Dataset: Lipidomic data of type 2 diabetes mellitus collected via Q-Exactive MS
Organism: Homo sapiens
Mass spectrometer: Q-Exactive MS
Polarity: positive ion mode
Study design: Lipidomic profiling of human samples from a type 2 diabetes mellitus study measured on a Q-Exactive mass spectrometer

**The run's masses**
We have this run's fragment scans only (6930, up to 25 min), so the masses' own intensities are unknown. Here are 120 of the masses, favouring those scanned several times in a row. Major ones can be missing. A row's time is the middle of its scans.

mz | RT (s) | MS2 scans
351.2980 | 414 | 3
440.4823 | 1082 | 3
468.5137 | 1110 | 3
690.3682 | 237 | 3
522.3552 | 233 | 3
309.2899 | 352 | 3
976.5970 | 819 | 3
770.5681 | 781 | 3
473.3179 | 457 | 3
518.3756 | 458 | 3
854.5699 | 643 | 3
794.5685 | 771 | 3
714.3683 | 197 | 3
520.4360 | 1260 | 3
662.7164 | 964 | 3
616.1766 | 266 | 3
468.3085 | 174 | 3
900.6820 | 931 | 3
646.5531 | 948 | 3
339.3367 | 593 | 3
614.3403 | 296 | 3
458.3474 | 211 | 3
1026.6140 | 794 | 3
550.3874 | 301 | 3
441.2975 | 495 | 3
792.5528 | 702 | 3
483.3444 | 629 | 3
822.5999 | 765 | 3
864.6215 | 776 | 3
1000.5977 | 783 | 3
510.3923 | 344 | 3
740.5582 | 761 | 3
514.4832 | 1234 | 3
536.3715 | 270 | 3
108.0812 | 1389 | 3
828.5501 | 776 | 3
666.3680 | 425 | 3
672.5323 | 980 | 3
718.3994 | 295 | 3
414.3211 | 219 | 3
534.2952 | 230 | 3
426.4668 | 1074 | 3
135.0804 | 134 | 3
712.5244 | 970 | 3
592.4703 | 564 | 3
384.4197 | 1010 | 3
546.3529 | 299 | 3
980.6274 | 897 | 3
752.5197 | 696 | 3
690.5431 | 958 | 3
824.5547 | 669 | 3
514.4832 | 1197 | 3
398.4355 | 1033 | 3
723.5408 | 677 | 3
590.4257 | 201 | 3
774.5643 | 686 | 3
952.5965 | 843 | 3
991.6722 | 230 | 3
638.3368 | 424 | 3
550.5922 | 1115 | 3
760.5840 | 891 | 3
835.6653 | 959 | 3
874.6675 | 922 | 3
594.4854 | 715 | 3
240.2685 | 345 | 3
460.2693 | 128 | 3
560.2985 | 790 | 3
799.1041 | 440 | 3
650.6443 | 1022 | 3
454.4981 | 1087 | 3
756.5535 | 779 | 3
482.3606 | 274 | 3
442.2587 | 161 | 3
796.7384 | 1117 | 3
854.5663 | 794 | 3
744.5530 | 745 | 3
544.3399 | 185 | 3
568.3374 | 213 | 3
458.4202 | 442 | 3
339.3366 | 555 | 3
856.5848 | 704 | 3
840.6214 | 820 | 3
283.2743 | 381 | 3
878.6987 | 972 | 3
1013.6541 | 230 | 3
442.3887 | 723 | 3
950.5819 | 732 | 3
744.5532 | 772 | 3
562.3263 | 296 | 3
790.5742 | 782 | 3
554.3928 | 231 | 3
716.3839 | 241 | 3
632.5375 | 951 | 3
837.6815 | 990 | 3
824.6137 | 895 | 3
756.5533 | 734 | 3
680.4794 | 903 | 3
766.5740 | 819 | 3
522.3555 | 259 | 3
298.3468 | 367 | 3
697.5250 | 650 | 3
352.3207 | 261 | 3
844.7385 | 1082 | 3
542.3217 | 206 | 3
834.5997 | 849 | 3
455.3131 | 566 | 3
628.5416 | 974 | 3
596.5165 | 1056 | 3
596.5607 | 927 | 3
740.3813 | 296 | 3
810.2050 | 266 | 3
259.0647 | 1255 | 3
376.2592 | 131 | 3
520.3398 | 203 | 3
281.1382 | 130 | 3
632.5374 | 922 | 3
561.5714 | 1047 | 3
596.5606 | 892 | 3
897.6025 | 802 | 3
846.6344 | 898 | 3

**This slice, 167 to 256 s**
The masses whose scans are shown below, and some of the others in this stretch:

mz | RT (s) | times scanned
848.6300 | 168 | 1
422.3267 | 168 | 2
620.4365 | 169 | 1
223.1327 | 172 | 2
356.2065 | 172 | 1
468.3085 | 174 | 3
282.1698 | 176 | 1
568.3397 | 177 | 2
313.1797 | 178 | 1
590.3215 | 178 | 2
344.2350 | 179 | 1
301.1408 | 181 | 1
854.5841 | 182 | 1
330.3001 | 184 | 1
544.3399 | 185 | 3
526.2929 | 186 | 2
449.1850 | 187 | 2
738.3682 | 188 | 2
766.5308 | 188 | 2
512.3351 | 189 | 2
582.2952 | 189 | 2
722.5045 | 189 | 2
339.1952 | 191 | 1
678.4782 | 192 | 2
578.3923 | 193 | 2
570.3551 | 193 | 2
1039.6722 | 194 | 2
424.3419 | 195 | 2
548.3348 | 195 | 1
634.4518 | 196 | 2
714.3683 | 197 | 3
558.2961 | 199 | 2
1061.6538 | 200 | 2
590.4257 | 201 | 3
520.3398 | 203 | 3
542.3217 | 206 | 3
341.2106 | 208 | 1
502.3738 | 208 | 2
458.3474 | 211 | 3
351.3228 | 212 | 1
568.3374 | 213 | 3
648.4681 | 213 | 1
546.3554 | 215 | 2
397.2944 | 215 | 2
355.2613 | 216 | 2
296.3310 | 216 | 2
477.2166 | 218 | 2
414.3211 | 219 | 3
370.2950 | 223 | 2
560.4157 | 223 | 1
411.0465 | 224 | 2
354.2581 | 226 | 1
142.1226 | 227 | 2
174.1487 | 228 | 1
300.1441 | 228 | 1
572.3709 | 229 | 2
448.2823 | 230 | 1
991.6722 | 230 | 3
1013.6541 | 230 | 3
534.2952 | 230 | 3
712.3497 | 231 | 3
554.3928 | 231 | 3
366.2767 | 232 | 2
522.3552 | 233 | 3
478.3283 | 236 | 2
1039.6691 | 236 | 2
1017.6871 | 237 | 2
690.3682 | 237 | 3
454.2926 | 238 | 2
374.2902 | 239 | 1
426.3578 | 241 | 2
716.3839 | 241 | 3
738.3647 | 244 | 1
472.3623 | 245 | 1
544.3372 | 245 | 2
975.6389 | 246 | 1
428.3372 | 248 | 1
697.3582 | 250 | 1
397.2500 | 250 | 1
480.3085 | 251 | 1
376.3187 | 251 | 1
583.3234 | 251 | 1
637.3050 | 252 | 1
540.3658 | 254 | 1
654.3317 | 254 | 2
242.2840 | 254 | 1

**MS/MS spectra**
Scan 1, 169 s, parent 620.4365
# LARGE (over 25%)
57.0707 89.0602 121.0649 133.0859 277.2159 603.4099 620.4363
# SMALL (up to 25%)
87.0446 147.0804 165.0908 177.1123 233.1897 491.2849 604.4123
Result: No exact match. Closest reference: Nonoxynol-9, CCCCCCCCCc1ccc(OCCOCCOCCOCCOCCOCCOCCOCCOCCO)cc1 ([M+NH4]+ 634.4525), shifted by -14.0157 (-CH2). Likely C32H58O10, observed as [M+NH4]+. Reads as one CH2 fewer (demethylated form or lower homolog). The formula is firmer than the structure.
Annotated peaks: 620.4363 C32H62NO10+ precursor; 603.4099 C32H59O10+ (loss of NH3); 491.2849 C24H43O10+ (loss of C8H19N); 177.1123 C8H17O4+; 165.0908 C10H13O2+; 147.0804 C10H11O+; 133.0859 C6H13O3+; 121.0649 C8H9O+; 89.0602 C4H9O2+; 87.0446 C4H7O2+; 57.0707 C4H9+

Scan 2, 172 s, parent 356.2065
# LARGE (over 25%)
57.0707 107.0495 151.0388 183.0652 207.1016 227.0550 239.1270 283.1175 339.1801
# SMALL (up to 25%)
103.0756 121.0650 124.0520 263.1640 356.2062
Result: C18H30NO6+; most likely C18H26O6 as [M+NH4]+. No structure assigned. Class: Benzene and substituted derivatives.
Annotated peaks: 356.2062 C18H30NO6+ precursor; 339.1801 C18H27O6+ (loss of NH3); 283.1175 C14H19O6+ (loss of C4H11N); 263.1640 C16H23O3+ (loss of C2H7NO3); 227.0550 C10H11O6+ (loss of C8H19N); 207.1016 C12H15O3+ (loss of C6H15NO3); 183.0652 C9H11O4+ (loss of C9H19NO2); 151.0388 C8H7O3+; 124.0520 C7H8O2+•; 121.0650 C8H9O+; 107.0495 C7H7O+; 103.0756 C5H11O2+; 57.0707 C4H9+

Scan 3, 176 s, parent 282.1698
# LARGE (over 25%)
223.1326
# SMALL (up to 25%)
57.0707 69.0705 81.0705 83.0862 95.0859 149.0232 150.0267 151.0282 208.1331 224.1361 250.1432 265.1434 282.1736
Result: The ion is C15H24NO4+.
Annotated peaks: 282.1736 C15H24NO4+ precursor; 265.1434 C15H21O4+ (loss of NH3); 223.1326 C13H19O3+ (loss of C2H5NO); 208.1331 C12H18NO2+ (loss of C3H6O2); 149.0232 C8H5O3+; 57.0707 C4H9+

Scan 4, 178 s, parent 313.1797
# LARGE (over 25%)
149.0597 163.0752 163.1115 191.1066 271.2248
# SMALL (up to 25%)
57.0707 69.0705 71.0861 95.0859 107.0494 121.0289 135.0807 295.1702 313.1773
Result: The ion is C20H25O3+.
Annotated peaks: 313.1773 C20H25O3+ precursor; 295.1702 C20H23O2+ (loss of H2O); 191.1066 C12H15O2+ (loss of C8H10O); 163.1115 C11H15O+ (loss of C9H10O2); 163.0752 C10H11O2+ (loss of C10H14O); 149.0597 C9H9O2+ (loss of C11H16O); 135.0807 C9H11O+ (loss of C11H14O2); 121.0289 C7H5O2+ (loss of C13H20O); 107.0494 C7H7O+; 95.0859 C7H11+; 71.0861 C5H11+; 69.0705 C5H9+; 57.0707 C4H9+

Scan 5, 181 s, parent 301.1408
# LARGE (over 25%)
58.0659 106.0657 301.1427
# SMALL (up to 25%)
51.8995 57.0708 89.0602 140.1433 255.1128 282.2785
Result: By mass alone: 140.1433 C9H18N+, 106.0657 C7H8N+, 89.0602 C4H9O2+.

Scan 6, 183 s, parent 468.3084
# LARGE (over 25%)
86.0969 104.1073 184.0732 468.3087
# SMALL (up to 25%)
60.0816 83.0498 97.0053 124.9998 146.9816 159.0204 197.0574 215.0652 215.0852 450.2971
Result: The ion is C22H47NO7P+. Class: Glycerophospholipids.
Annotated peaks: 468.3087 C22H47NO7P+ precursor; 197.0574 C6H14O5P+; 184.0732 C5H15NO4P+; 159.0204 C6H8O3P+; 124.9998 C2H6O4P+; 104.1073 C5H14NO+; 97.0053 CH6O3P+; 86.0969 C5H12N+; 83.0498 C5H7O+; 60.0816 C3H10N+

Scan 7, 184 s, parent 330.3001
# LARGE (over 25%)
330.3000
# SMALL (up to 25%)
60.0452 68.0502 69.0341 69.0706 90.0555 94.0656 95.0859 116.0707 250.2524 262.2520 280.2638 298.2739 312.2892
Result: C19H40NO3+; most likely C19H39NO3 as [M+H]+. No structure assigned.
Annotated peaks: 330.3000 C19H40NO3+ precursor; 298.2739 C18H36NO2+ (loss of CH4O); 280.2638 C18H34NO+; 116.0707 C5H10NO2+; 95.0859 C7H11+; 94.0656 C6H8N+; 90.0555 C3H8NO2+; 69.0706 C5H9+; 69.0341 C4H5O+; 68.0502 C4H6N+; 60.0452 C2H6NO+

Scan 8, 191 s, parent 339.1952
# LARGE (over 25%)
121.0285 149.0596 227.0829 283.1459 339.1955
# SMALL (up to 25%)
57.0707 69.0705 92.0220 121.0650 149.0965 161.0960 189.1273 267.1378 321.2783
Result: The ion is C22H27O3+.
Annotated peaks: 339.1955 C22H27O3+ precursor; 267.1378 C18H19O2+ (loss of C4H8O); 189.1273 C13H17O+ (loss of C9H10O2); 161.0960 C11H13O+ (loss of C11H14O2); 149.0965 C10H13O+ (loss of C12H14O2); 149.0596 C9H9O2+ (loss of C13H18O); 121.0650 C8H9O+; 121.0285 C7H5O2+; 69.0705 C5H9+; 57.0707 C4H9+

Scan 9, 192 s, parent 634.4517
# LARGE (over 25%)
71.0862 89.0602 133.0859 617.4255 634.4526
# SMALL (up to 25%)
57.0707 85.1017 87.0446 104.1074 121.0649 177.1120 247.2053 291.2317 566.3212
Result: The ion is C33H64NO10+.
Annotated peaks: 634.4526 C33H64NO10+ precursor; 617.4255 C33H61O10+ (loss of NH3); 291.2317 C19H31O2+; 177.1120 C8H17O4+; 133.0859 C6H13O3+; 121.0649 C8H9O+; 89.0602 C4H9O2+; 87.0446 C4H7O2+; 85.1017 C6H13+; 71.0862 C5H11+; 57.0707 C4H9+

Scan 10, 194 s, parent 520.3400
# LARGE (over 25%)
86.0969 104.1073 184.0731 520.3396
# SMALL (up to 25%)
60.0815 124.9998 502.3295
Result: lysophosphatidylcholine; LPC 18:2; C26H50NO7P; [M+H]+.
Annotated peaks: 520.3396 C26H51NO7P+ precursor; 502.3295 C26H49NO6P+ (loss of H2O); 184.0731 C5H15NO4P+; 124.9998 C2H6O4P+; 104.1073 C5H14NO+; 86.0969 C5H12N+; 60.0815 C3H10N+

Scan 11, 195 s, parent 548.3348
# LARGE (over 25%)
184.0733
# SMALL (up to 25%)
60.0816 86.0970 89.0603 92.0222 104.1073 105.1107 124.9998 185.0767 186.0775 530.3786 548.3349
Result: The ion is C27H51NO8P+.
Annotated peaks: 548.3349 C27H51NO8P+ precursor; 184.0733 C5H15NO4P+; 124.9998 C2H6O4P+; 104.1073 C5H14NO+; 86.0970 C5H12N+

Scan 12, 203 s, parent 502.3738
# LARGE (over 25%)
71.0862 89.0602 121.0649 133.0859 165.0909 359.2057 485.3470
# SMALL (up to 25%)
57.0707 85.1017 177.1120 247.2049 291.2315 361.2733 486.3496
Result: The ion is C27H52NO7+. Class: Benzene and substituted derivatives.
Annotated peaks: 485.3470 C27H49O7+ (loss of NH3); 165.0909 C10H13O2+; 121.0649 C8H9O+; 85.1017 C6H13+; 71.0862 C5H11+; 57.0707 C4H9+

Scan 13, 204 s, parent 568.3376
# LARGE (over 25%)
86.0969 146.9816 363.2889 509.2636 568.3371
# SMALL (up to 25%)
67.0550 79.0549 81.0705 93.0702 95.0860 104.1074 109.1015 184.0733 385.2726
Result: [M+Na]+ of LPC 20:3, C28H52NO7P.
Annotated peaks: 568.3371 C28H52NNaO7P+ precursor; 509.2636 C25H43NaO7P+ (loss of C3H9N); 363.2889 C21H40NaO3+; 146.9816 C2H5NaO4P+; 109.1015 C8H13+; 104.1074 C5H14NO+; 95.0860 C7H11+; 93.0702 C7H9+; 86.0969 C5H12N+; 81.0705 C6H9+; 79.0549 C6H7+; 67.0550 C5H7+

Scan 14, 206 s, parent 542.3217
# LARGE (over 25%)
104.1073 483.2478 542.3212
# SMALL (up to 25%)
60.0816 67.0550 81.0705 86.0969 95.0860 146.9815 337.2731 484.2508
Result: This mass peaks at the same time as that of scan 10, and together they fit one molecule, C26H50NO7P, as [M+H]+ there and [M+Na]+ here. The ion is then C26H50NNaO7P+.
Annotated peaks: 542.3212 C26H50NNaO7P+ precursor; 337.2731 C19H38NaO3+; 146.9815 C2H5NaO4P+; 104.1073 C5H14NO+; 86.0969 C5H12N+

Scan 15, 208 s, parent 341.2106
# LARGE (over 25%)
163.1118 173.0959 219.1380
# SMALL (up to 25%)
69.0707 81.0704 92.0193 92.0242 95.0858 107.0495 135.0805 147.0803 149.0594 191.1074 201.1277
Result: C22H29O3+; most likely C22H28O3 as [M+H]+. No structure assigned.
Annotated peaks: 219.1380 C14H19O2+ (loss of C8H10O); 201.1277 C14H17O+ (loss of C8H12O2); 191.1074 C12H15O2+ (loss of C10H14O); 173.0959 C12H13O+ (loss of C10H16O2); 163.1118 C11H15O+ (loss of C11H14O2); 149.0594 C9H9O2+ (loss of C13H20O); 147.0803 C10H11O+ (loss of C12H18O2); 135.0805 C9H11O+; 107.0495 C7H7O+; 95.0858 C7H11+; 81.0704 C6H9+; 69.0707 C5H9+

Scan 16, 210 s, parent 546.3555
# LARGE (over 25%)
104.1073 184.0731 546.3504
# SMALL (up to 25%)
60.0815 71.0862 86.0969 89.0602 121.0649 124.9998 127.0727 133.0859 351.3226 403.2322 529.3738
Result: Comes out with scan 13, and together they fit one molecule, C28H52NO7P, as [M+Na]+ there and [M+H]+ here. LPC 20:3, C28H52NO7P, [M+H]+; lysophosphatidylcholine by its class-specific fragments. The chain is known only by its carbons and double bonds.
Annotated peaks: 184.0731 C5H15NO4P+; 124.9998 C2H6O4P+; 104.1073 C5H14NO+; 86.0969 C5H12N+; 60.0815 C3H10N+

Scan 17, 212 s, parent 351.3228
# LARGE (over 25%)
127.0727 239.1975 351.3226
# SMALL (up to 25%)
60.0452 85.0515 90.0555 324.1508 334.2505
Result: C19H39N6+; most likely C19H38N6 as [M+H]+. No structure assigned. Class: Triazines.
Ranked candidates for C19H38N6 [M+H]+: CC(C)(C)CC(C)(C)Nc1nc(N)nc(NC(C)(C)CC(C)(C)C)n1 (in silico), p=0.18; CCC(C)(C)C(C)(C)N(c1nc(N)nc(N)n1)C(C)(C)C(C)(C)CC, p=0.03; not listed, p=0.79

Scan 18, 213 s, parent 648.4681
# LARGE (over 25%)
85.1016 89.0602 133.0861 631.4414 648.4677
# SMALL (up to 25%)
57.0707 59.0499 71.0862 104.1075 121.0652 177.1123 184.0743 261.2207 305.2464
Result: The ion is C34H66NO10+. Class: Phenol ethers.
Annotated peaks: 648.4677 C34H66NO10+ precursor; 631.4414 C34H63O10+ (loss of NH3); 121.0652 C8H9O+; 85.1016 C6H13+; 71.0862 C5H11+; 59.0499 C3H7O+; 57.0707 C4H9+

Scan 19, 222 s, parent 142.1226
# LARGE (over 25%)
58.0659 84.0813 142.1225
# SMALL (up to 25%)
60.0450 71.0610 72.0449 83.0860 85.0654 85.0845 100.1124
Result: The ion is C8H16NO+.
Annotated peaks: 142.1225 C8H16NO+ precursor; 84.0813 C5H10N+ (loss of C3H6O); 58.0659 C3H8N+ (loss of C5H8O)

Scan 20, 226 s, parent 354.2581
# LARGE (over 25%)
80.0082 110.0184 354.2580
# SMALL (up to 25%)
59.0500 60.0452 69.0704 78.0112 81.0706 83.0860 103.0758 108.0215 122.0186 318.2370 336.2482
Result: Precursor loses H2O to 336.2482, 2 H2O to 318.2370. By mass alone: 103.0758 C5H11O2+, 83.0860 C6H11+, 81.0706 C6H9+, 69.0704 C5H9+, 60.0452 C2H6NO+.

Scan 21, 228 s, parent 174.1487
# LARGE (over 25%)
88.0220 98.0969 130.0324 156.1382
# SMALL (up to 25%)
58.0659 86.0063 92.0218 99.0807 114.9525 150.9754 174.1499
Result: The ion is C9H20NO2+.
Annotated peaks: 174.1499 C9H20NO2+ precursor; 156.1382 C9H18NO+ (loss of H2O); 98.0969 C6H12N+ (loss of C3H8O2); 58.0659 C3H8N+ (loss of C6H12O2)

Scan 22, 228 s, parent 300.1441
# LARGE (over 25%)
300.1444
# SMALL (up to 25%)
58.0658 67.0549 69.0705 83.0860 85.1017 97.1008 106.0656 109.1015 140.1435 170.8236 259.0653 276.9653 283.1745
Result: Candidate ion formulas, none certain: C14H22NO6+, score 0.78. If C14H22NO6+: fragment formulas: 109.1015 C8H13+, 97.1008 C7H13+, 85.1017 C6H13+, 83.0860 C6H11+, 69.0705 C5H9+, 67.0549 C5H7+.

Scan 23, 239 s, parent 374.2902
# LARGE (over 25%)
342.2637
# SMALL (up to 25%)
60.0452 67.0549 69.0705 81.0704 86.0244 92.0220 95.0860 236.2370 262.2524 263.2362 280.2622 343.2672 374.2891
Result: C20H40NO5+; most likely C20H39NO5 as [M+H]+. No structure assigned.
Annotated peaks: 374.2891 C20H40NO5+ precursor; 342.2637 C19H36NO4+ (loss of CH4O); 236.2370 C16H30N+ (loss of C4H10O5); 95.0860 C7H11+; 86.0244 C3H4NO2+; 81.0704 C6H9+; 69.0705 C5H9+; 67.0549 C5H7+; 60.0452 C2H6NO+

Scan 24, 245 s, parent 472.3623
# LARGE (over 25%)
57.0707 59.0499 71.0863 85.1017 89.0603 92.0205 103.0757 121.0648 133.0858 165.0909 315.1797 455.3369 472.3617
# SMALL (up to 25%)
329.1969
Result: C26H50NO6+; most likely C26H46O6 as [M+NH4]+. No structure assigned. Class: Benzene and substituted derivatives.
Ranked candidates for C26H46O6 [M+NH4]+: CCCCCCCC(C)(C)c1ccc(OCCOCCOCCOCCOCCO)cc1 (in silico), p=0.07; CCCCCCCCCCc1ccc(OCCOCCOCCOCCOCCO)cc1 (in silico), p=0.06; not listed, p=0.87
Annotated peaks: 472.3617 C26H50NO6+ precursor; 455.3369 C26H47O6+ (loss of NH3); 329.1969 C17H29O6+ (loss of C9H21N); 165.0909 C10H13O2+; 121.0648 C8H9O+; 103.0757 C5H11O2+; 85.1017 C6H13+; 71.0863 C5H11+; 59.0499 C3H7O+; 57.0707 C4H9+

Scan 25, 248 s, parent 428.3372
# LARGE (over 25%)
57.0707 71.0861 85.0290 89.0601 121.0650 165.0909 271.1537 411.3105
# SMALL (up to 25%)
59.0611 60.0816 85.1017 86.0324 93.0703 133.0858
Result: Level 3: CAR 17:1;O | C24H45NO5 | [M+H]+.
Annotated peaks: 411.3105 C24H43O5+ (loss of NH3); 165.0909 C10H13O2+; 121.0650 C8H9O+; 93.0703 C7H9+; 85.1017 C6H13+; 85.0290 C4H5O2+; 71.0861 C5H11+; 60.0816 C3H10N+; 57.0707 C4H9+

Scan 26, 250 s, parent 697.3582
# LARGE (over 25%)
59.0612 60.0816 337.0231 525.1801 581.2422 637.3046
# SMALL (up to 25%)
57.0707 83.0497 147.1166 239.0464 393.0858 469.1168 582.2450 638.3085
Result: By mass alone: 83.0497 C5H7O+, 60.0816 C3H10N+.

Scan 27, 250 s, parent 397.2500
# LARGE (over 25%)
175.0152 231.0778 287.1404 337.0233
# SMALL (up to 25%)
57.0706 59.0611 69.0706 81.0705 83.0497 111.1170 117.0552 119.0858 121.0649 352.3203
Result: By mass alone: 111.1170 C8H15+, 83.0497 C5H7O+, 69.0706 C5H9+, 57.0706 C4H9+.

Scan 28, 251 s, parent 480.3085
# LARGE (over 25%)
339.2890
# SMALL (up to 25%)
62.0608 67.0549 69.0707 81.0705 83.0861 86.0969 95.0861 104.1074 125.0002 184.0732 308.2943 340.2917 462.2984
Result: The ion is C23H47NO7P+.

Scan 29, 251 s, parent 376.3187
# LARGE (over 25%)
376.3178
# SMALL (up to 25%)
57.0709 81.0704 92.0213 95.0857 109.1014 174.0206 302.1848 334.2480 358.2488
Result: By mass alone: 109.1014 C8H13+, 95.0857 C7H11+, 81.0704 C6H9+.

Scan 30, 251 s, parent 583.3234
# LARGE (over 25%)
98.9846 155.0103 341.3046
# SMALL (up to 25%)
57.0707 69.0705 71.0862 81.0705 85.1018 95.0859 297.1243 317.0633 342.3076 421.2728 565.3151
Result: Likely the lipid LPI 18:0 (C27H53O12P, [M+H-H2O]+).
Annotated peaks: 565.3151 C27H50O10P+ (loss of H2O); 421.2728 C21H42O6P+ (loss of C6H10O5); 317.0633 C9H18O10P+; 155.0103 C3H8O5P+; 98.9846 H4O4P+; 95.0859 C7H11+; 85.1018 C6H13+; 81.0705 C6H9+; 71.0862 C5H11+; 69.0705 C5H9+; 57.0707 C4H9+

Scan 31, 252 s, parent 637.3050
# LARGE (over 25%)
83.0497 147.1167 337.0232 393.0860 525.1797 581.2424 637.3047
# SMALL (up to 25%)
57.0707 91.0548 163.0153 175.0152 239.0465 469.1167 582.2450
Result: Tentatively CC(C)(C)c1ccc(OP2(=O)OCC3(CO2)COP(=O)(Oc2ccc(C(C)(C)C)cc2C(C)(C)C)OC3)c(C(C)(C)C)c1 (C33H50O8P2, [M+H]+).
Ranked candidates for C33H50O8P2 [M+H]+: CC(C)(C)c1ccc(OP2(=O)OCC3(CO2)COP(=O)(Oc2ccc(C(C)(C)C)cc2C(C)(C)C)OC3)c(C(C)(C)C)c1, p=0.64; not listed, p=0.36
Annotated peaks: 637.3047 C33H51O8P2+ precursor; 581.2424 C29H43O8P2+ (loss of C4H8); 393.0860 C15H23O8P2+; 175.0152 C6H8O4P+; 163.0153 C5H8O4P+; 147.1167 C11H15+; 91.0548 C7H7+; 83.0497 C5H7O+; 57.0707 C4H9+

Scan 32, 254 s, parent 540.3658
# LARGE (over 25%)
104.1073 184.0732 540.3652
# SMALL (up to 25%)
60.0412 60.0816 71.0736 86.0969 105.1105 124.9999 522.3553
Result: C26H55NO8P+; most likely C26H54NO8P as [M+H]+. No structure assigned. Class: Glycerophospholipids.
Annotated peaks: 540.3652 C26H55NO8P+ precursor; 522.3553 C26H53NO7P+ (loss of H2O); 184.0732 C5H15NO4P+; 124.9999 C2H6O4P+; 104.1073 C5H14NO+; 86.0969 C5H12N+; 60.0816 C3H10N+

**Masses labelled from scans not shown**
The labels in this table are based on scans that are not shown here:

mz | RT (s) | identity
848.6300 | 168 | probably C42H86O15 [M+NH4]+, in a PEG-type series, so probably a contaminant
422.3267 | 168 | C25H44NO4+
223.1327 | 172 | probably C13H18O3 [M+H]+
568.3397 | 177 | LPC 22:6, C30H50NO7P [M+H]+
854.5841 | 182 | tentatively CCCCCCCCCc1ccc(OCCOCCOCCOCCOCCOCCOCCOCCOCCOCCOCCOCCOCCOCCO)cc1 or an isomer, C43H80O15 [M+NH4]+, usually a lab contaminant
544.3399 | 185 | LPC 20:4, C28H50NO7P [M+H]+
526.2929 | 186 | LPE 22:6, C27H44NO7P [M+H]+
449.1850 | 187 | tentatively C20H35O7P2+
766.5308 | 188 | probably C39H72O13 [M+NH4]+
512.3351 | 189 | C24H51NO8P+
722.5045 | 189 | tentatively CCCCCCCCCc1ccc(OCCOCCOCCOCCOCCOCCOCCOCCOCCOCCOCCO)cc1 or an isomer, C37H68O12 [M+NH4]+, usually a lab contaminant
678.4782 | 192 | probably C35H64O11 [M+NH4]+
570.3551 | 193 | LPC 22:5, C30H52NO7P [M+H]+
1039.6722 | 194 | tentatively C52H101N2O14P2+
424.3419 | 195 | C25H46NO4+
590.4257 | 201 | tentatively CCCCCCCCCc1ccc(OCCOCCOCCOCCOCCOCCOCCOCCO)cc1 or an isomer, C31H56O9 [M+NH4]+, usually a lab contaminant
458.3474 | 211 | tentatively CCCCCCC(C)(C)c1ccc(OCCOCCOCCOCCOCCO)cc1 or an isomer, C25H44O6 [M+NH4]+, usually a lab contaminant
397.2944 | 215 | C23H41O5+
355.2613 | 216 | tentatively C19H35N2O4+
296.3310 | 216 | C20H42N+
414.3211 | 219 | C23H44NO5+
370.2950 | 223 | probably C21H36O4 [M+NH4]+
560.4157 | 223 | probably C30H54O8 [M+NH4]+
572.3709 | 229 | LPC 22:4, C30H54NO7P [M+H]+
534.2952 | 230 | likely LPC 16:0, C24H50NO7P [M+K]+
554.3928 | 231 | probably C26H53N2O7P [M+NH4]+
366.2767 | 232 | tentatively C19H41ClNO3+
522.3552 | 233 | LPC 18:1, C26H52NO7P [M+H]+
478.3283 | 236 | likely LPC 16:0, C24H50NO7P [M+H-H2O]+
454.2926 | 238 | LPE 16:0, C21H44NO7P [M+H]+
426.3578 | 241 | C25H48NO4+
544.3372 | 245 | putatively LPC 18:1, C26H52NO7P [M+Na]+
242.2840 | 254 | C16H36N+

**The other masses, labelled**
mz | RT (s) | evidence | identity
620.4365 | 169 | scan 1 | probably C32H58O10 [M+NH4]+
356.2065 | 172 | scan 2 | probably C18H26O6 [M+NH4]+
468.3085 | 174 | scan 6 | C22H47NO7P+
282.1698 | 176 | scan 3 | C15H24NO4+
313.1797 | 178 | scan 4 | C20H25O3+
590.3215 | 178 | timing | probably [M+Na]+ of the molecule that gives 568.3397 (LPC 22:6)
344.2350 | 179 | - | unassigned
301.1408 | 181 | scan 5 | unassigned
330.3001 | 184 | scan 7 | probably C19H39NO3 [M+H]+
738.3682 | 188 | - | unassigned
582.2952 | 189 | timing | probably [M+K]+ of the molecule that gives 544.3399 (LPC 20:4)
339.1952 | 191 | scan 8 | C22H27O3+
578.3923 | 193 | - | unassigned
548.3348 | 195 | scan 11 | C27H51NO8P+
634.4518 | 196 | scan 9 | C33H64NO10+
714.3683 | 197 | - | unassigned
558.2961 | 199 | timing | probably [M+K]+ of the molecule that gives 520.3398 (LPC 18:2)
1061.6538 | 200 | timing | probably [2M+Na]+ of the molecule that gives 520.3398 (LPC 18:2)
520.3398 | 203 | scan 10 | LPC 18:2, C26H50NO7P [M+H]+
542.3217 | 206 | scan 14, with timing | probably [M+Na]+ of the molecule that gives 520.3398 (LPC 18:2)
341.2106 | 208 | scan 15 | probably C22H28O3 [M+H]+
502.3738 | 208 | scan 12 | C27H52NO7+
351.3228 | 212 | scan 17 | probably C19H38N6 [M+H]+
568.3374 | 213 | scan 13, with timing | probably [M+Na]+ of the molecule that gives 546.3554 (LPC 20:3)
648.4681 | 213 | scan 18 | C34H66NO10+
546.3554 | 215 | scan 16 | LPC 20:3, C28H52NO7P [M+H]+
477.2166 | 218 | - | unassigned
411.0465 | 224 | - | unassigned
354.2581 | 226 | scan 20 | unassigned
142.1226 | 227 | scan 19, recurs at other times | C8H16NO+ (perhaps background, or a peak's tail)
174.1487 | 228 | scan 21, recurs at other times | C9H20NO2+ (perhaps background, or a peak's tail)
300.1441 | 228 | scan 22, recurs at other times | unassigned (perhaps background, or a peak's tail)
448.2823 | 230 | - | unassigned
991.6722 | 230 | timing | probably [2M+H]+ of the molecule that gives 534.2952 (likely LPC 16:0)
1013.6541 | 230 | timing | probably [2M+Na]+ of the molecule that gives 534.2952 (likely LPC 16:0)
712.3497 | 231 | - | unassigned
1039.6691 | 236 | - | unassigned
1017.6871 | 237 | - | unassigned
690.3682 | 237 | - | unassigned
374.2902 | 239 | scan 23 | probably C20H39NO5 [M+H]+
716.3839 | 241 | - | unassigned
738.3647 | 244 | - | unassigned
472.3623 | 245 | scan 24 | probably C26H46O6 [M+NH4]+
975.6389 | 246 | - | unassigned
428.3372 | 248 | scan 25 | CAR 17:1;O, C24H45NO5 [M+H]+
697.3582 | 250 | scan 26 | unassigned
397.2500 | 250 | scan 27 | unassigned
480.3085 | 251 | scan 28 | probably C23H47NO7P+
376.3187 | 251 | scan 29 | unassigned
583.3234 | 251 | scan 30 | likely LPI 18:0, C27H53O12P [M+H-H2O]+
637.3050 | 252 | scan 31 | tentatively CC(C)(C)c1ccc(OP2(=O)OCC3(CO2)COP(=O)(Oc2ccc(C(C)(C)C)cc2C(C)(C)C)OC3)c(C(C)(C)C)c1, C33H50O8P2 [M+H]+, usually a lab contaminant
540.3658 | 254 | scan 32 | probably C26H54NO8P [M+H]+
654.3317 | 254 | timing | probably [M+NH4]+ of the molecule that gives 637.3050 (C33H50O8P2), usually a lab contaminant

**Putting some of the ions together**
- At 177 s, 2 masses probably come from one molecule, LPC 22:6 (C30H50NO7P): 568.3397 [M+H]+ and 590.3215 [M+Na]+.
- At 185 s, 2 masses probably come from one molecule, LPC 20:4 (C28H50NO7P): 544.3399 [M+H]+ and 582.2952 [M+K]+.
- At 203 s, 4 masses probably come from one molecule, LPC 18:2 (C26H50NO7P): 520.3398 [M+H]+, 542.3217 [M+Na]+, 558.2961 [M+K]+ and 1061.6538 [2M+Na]+.
- At 215 s, 2 masses probably come from one molecule, LPC 20:3 (C28H52NO7P): 546.3554 [M+H]+ and 568.3374 [M+Na]+.
- At 230 s, 3 masses probably come from one molecule, likely LPC 16:0 (C24H50NO7P): 534.2952 [M+K]+, 991.6722 [2M+H]+ and 1013.6541 [2M+Na]+.
- At 252 s, 2 masses probably come from one molecule, tentatively CC(C)(C)c1ccc(OP2(=O)OCC3(CO2)COP(=O)(Oc2ccc(C(C)(C)C)cc2C(C)(C)C)OC3)c(C(C)(C)C)c1 (C33H50O8P2), usually a lab contaminant: 637.3050 [M+H]+ and 654.3317 [M+NH4]+.